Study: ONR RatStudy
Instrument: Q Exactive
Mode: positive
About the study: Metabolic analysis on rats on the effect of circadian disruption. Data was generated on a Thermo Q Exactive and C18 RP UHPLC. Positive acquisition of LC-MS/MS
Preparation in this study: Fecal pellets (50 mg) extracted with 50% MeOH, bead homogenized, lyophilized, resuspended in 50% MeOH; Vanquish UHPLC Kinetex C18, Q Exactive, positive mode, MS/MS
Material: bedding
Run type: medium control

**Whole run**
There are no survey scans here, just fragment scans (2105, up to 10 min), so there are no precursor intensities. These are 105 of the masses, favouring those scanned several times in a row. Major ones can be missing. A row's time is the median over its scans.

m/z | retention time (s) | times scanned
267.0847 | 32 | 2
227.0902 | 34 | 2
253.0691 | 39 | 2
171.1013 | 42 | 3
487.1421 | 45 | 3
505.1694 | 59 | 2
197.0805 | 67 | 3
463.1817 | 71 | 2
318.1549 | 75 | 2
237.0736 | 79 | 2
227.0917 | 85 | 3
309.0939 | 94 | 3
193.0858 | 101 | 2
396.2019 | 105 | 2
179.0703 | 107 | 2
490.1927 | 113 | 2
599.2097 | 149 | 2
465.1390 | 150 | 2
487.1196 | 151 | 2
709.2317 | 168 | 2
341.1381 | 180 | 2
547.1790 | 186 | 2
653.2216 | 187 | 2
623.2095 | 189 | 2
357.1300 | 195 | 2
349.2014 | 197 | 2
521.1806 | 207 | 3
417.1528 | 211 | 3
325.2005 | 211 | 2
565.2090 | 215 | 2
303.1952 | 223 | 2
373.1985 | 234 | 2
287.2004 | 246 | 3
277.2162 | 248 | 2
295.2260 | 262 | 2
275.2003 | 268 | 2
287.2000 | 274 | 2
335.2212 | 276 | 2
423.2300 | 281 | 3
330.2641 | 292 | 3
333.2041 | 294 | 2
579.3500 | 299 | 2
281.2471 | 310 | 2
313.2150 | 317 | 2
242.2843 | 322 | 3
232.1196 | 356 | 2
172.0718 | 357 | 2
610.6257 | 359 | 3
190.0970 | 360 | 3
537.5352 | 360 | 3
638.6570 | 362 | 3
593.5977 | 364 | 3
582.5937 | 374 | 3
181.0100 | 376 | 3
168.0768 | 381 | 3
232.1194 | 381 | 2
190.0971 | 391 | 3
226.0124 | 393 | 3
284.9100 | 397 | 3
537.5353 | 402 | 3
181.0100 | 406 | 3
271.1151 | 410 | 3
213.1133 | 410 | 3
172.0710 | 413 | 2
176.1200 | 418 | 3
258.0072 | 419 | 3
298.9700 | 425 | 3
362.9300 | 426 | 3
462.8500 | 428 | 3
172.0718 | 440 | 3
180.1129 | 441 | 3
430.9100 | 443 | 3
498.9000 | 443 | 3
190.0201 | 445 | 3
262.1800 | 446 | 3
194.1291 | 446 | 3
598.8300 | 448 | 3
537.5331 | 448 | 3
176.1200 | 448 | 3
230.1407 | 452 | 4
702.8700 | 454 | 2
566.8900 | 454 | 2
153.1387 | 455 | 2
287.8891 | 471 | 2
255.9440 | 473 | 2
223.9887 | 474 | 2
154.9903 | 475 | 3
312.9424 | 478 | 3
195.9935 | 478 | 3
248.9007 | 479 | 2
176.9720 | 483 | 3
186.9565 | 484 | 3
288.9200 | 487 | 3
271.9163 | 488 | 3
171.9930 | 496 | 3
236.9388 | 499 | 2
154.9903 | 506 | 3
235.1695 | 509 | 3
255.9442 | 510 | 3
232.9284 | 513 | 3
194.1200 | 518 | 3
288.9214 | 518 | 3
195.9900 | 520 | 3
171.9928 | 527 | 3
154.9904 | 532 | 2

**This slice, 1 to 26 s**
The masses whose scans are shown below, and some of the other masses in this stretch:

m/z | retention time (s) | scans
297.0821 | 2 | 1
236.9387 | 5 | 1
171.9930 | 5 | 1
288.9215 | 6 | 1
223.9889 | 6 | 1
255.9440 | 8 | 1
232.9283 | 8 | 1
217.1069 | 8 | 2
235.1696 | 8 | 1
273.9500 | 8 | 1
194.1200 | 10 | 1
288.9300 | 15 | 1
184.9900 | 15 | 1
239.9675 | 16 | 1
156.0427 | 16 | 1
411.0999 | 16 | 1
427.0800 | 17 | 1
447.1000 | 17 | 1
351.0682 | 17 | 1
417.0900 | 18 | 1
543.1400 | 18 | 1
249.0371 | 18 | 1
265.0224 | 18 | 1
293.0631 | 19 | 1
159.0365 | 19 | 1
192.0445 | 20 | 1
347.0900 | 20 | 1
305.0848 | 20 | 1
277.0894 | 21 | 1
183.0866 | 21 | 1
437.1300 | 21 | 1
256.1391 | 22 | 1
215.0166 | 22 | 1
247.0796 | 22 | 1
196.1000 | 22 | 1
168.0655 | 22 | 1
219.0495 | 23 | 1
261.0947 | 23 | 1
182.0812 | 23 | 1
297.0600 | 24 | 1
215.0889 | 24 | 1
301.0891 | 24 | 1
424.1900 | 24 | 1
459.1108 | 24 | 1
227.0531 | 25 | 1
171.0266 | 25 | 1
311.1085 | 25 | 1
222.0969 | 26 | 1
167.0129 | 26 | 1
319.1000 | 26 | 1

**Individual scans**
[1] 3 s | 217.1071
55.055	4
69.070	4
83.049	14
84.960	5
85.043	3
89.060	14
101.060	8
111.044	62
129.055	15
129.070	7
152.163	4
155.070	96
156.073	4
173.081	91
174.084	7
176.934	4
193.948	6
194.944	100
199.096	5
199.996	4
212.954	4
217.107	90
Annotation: The ion is C10H17O5+. A better scan would help confirm this. (p = 0.97).
Peak assignments: 83.049 C5H7O+ loss of C5H10O4; 89.060 C4H9O2+ loss of C6H8O3; 101.060 C5H9O2+ loss of C5H8O3; 111.044 C6H7O2+ loss of C4H10O3; 129.055 C6H9O3+ loss of C4H8O2; 155.070 C8H11O3+ loss of C2H6O2; 173.081 C8H13O4+ loss of C2H4O; 199.096 C10H15O4+ loss of H2O; 217.107 C10H17O5+ (precursor)

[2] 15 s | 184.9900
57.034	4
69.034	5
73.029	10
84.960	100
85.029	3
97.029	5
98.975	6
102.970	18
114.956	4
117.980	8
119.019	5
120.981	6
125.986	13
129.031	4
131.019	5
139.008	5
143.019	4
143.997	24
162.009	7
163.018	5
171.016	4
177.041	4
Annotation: Likely inorganic or metal-containing ion. (p = 0.80)

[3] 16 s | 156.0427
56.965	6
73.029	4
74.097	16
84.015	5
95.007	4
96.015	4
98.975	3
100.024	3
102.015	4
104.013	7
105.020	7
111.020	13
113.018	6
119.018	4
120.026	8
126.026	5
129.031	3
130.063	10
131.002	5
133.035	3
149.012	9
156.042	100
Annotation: Losses from the precursor: CH3NO to 111.020.

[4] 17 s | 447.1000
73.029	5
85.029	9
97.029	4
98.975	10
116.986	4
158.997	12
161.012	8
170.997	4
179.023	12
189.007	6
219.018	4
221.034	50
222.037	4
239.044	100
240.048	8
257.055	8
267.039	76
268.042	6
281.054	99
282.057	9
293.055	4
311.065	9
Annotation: Losses from the precursor: C6H12O6 to 267.039. Fragments with one fitting formula: 85.029 C4H5O2+.

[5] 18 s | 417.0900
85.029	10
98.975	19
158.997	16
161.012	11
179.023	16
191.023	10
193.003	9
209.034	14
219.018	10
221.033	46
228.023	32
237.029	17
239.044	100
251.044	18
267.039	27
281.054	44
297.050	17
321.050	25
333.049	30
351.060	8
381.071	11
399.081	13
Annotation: Likely metal adduct ion. (p = 0.51)

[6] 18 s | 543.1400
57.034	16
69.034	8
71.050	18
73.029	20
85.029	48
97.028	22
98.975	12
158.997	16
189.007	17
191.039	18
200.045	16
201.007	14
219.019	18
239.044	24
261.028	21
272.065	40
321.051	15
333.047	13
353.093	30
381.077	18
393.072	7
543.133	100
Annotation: Fragments with one fitting formula: 85.029 C4H5O2+, 73.029 C3H5O2+, 71.050 C4H7O+, 69.034 C4H5O+, 57.034 C3H5O+.

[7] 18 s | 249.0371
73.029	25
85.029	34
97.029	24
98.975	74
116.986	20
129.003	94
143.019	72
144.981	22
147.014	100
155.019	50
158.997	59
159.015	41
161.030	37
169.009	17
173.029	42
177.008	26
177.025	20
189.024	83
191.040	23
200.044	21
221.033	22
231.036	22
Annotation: Fragments with one fitting formula: 85.029 C4H5O2+, 73.029 C3H5O2+.

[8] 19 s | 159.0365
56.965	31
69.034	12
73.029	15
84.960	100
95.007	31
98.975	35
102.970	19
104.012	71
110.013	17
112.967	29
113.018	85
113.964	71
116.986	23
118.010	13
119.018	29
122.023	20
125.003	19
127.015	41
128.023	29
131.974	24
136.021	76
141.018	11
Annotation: Unknown.

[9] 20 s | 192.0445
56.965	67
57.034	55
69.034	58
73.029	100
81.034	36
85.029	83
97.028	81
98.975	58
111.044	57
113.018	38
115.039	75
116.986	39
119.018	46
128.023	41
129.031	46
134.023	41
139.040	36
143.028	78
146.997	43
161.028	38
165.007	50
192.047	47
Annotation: Fragments with one fitting formula: 115.039 C5H7O3+, 85.029 C4H5O2+, 73.029 C3H5O2+, 69.034 C4H5O+, 57.034 C3H5O+.

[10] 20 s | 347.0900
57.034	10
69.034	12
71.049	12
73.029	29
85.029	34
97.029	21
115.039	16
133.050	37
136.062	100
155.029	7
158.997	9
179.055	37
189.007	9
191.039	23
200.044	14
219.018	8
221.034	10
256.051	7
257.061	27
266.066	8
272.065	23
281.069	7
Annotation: Fragments with one fitting formula: 115.039 C5H7O3+, 85.029 C4H5O2+, 73.029 C3H5O2+, 71.049 C4H7O+, 69.034 C4H5O+, 57.034 C3H5O+.

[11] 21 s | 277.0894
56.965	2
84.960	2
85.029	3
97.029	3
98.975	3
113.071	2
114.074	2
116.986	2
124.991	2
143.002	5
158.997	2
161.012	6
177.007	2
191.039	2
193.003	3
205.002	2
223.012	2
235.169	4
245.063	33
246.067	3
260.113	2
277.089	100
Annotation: Ion C9H18NaO8+, likely [M+Na]+ of C9H18O8; structure open. (p = 0.96).
Peak assignments: 85.029 C4H5O2+; 97.029 C5H5O2+; 245.063 C8H14NaO7+ loss of CH4O; 277.089 C9H18NaO8+ (precursor)

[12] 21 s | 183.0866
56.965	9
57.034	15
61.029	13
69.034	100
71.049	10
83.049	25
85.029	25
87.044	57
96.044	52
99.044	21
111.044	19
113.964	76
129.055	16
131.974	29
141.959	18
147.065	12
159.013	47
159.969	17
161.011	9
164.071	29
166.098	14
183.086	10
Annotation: [M+H]+ of C6H14O6; probably Mannitol, OCC(O)C(O)C(O)C(O)CO or a near isomer. (p = 0.76).
Peak assignments: 57.034 C3H5O+; 61.029 C2H5O2+ loss of C4H10O4; 69.034 C4H5O+; 71.049 C4H7O+; 83.049 C5H7O+; 85.029 C4H5O2+; 87.044 C4H7O2+; 99.044 C5H7O2+; 111.044 C6H7O2+; 129.055 C6H9O3+ loss of 3 H2O; 147.065 C6H11O4+ loss of 2 H2O; 183.086 C6H15O6+ (precursor)

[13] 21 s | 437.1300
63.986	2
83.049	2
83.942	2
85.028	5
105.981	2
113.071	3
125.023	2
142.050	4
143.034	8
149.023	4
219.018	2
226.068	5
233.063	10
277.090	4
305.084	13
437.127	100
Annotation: Best ion formula, uncertain: C17H25O13+.

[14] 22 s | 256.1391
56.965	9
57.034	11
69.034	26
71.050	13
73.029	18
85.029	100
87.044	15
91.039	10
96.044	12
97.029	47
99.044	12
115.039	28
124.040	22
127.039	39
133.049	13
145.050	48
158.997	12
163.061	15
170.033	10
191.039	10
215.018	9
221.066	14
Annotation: Fragments with one fitting formula: 91.039 C3H7O3+, 57.034 C3H5O+.

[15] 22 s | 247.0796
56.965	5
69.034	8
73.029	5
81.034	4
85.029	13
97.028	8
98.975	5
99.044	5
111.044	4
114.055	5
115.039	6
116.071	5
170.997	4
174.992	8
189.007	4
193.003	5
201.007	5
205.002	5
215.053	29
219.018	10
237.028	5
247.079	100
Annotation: Losses from the precursor: CH4O to 215.053. Fragments with one fitting formula: 116.071 C5H10NO2+, 115.039 C5H7O3+, 114.055 C5H8NO2+, 85.029 C4H5O2+, 81.034 C5H5O+, 73.029 C3H5O2+, 69.034 C4H5O+.

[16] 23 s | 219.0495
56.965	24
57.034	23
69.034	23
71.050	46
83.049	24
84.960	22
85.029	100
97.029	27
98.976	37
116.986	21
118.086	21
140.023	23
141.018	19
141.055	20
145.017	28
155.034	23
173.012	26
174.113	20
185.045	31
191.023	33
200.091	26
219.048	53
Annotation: Losses from the precursor: CH2O2 + H2O to 155.034. Fragments with one fitting formula: 85.029 C4H5O2+, 71.050 C4H7O+, 69.034 C4H5O+, 57.034 C3H5O+.

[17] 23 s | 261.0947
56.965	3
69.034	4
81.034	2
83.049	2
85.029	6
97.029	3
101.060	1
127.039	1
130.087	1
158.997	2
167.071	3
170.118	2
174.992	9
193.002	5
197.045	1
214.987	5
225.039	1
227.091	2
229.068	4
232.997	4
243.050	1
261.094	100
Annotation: Losses from the precursor: CH4O to 229.068. Fragments with one fitting formula: 85.029 C4H5O2+, 83.049 C5H7O+, 69.034 C4H5O+.

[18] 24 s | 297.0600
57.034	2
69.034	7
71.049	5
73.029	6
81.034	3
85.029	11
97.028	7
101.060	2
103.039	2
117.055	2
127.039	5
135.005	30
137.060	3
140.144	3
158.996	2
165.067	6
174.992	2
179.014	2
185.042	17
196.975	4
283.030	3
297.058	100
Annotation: Tentative formulas, best first: C10H13F3N2O3P+ 0.08. Fragments with one fitting formula: 117.055 C5H9O3+, 103.039 C4H7O3+, 101.060 C5H9O2+, 85.029 C4H5O2+, 73.029 C3H5O2+, 71.049 C4H7O+, 69.034 C4H5O+, 57.034 C3H5O+.

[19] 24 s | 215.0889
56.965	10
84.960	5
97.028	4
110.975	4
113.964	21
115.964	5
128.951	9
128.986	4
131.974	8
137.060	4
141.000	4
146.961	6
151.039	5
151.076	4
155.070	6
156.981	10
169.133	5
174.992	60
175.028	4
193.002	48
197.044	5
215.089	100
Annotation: Best ion formula, uncertain: C8H16NaO5+. The call may need more than this one scan.

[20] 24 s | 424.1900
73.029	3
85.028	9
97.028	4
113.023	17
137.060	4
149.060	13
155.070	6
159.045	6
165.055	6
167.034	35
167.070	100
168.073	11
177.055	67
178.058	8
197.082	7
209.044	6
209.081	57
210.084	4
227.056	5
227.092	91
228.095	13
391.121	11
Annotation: Tentative formulas, best first: C20H30N3O5S+ 0.14. Fragments with one fitting formula: 113.023 C5H5O3+, 85.028 C4H5O2+.

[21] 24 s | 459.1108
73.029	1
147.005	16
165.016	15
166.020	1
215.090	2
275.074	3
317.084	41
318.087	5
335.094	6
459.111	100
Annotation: Ion C17H24NaO13+, likely [M+Na]+ of C17H24O13; structure open. (p = 0.99).
Peak assignments: 147.005 C6H4NaO3+; 165.016 C6H6NaO4+; 215.090 C8H16NaO5+; 275.074 C9H16NaO8+ loss of C8H8O5; 317.084 C11H18NaO9+ loss of C6H6O4; 335.094 C11H20NaO10+ loss of C6H4O3; 459.111 C17H24NaO13+ (precursor)

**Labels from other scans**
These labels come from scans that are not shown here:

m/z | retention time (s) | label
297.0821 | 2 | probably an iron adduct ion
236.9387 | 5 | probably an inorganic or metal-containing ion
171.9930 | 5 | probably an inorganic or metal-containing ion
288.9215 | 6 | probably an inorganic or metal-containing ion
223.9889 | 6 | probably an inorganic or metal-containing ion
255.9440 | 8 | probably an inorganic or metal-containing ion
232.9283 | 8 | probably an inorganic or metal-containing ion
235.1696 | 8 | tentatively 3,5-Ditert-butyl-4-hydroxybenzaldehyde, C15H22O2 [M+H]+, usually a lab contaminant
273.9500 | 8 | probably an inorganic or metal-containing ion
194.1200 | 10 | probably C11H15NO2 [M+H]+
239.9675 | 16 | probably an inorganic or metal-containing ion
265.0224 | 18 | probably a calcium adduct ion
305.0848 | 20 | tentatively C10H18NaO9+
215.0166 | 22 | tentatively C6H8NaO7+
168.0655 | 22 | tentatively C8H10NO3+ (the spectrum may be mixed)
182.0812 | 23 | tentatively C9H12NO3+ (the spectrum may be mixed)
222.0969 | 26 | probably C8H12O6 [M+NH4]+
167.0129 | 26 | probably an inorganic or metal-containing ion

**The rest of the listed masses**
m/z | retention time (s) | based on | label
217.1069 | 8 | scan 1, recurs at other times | probably C10H17O5+ (perhaps background, or a peak's tail)
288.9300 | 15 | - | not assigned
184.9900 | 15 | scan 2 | probably an inorganic or metal-containing ion
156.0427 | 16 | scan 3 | not assigned
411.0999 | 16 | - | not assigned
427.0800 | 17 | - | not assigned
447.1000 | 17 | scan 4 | not assigned
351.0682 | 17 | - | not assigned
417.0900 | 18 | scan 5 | probably a metal adduct ion
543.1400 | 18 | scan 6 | not assigned
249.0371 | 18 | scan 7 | not assigned
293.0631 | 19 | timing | probably [M+K]+ of the molecule that gives 277.0894 (C9H18O8)
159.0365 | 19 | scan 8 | not assigned
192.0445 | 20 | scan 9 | not assigned
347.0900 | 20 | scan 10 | not assigned
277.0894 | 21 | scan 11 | probably C9H18O8 [M+Na]+
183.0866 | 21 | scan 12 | likely Mannitol or an isomer, C6H14O6 [M+H]+
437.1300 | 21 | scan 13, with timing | probably [M+H]+ of the molecule that gives 459.1108 (C17H24O13)
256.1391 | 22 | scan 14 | not assigned
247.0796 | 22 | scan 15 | not assigned
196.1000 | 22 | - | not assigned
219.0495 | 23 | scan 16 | not assigned
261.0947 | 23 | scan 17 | not assigned
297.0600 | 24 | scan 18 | not assigned
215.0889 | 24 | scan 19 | tentatively C8H16NaO5+
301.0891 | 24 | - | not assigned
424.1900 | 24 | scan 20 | not assigned
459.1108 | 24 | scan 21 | probably C17H24O13 [M+Na]+
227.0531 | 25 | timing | probably [M+Na]+ of the molecule that gives 222.0969 (C8H12O6)
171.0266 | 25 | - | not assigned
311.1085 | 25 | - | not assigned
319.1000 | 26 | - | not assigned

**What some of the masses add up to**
- At 21 s, 2 masses probably come from one molecule, C9H18O8: 277.0894 [M+Na]+ and 293.0631 [M+K]+.
- At 24 s, 2 masses probably come from one molecule, C17H24O13: 459.1108 [M+Na]+ and 437.1300 [M+H]+.
- At 26 s, 2 masses probably come from one molecule, C8H12O6: 222.0969 [M+NH4]+ and 227.0531 [M+Na]+.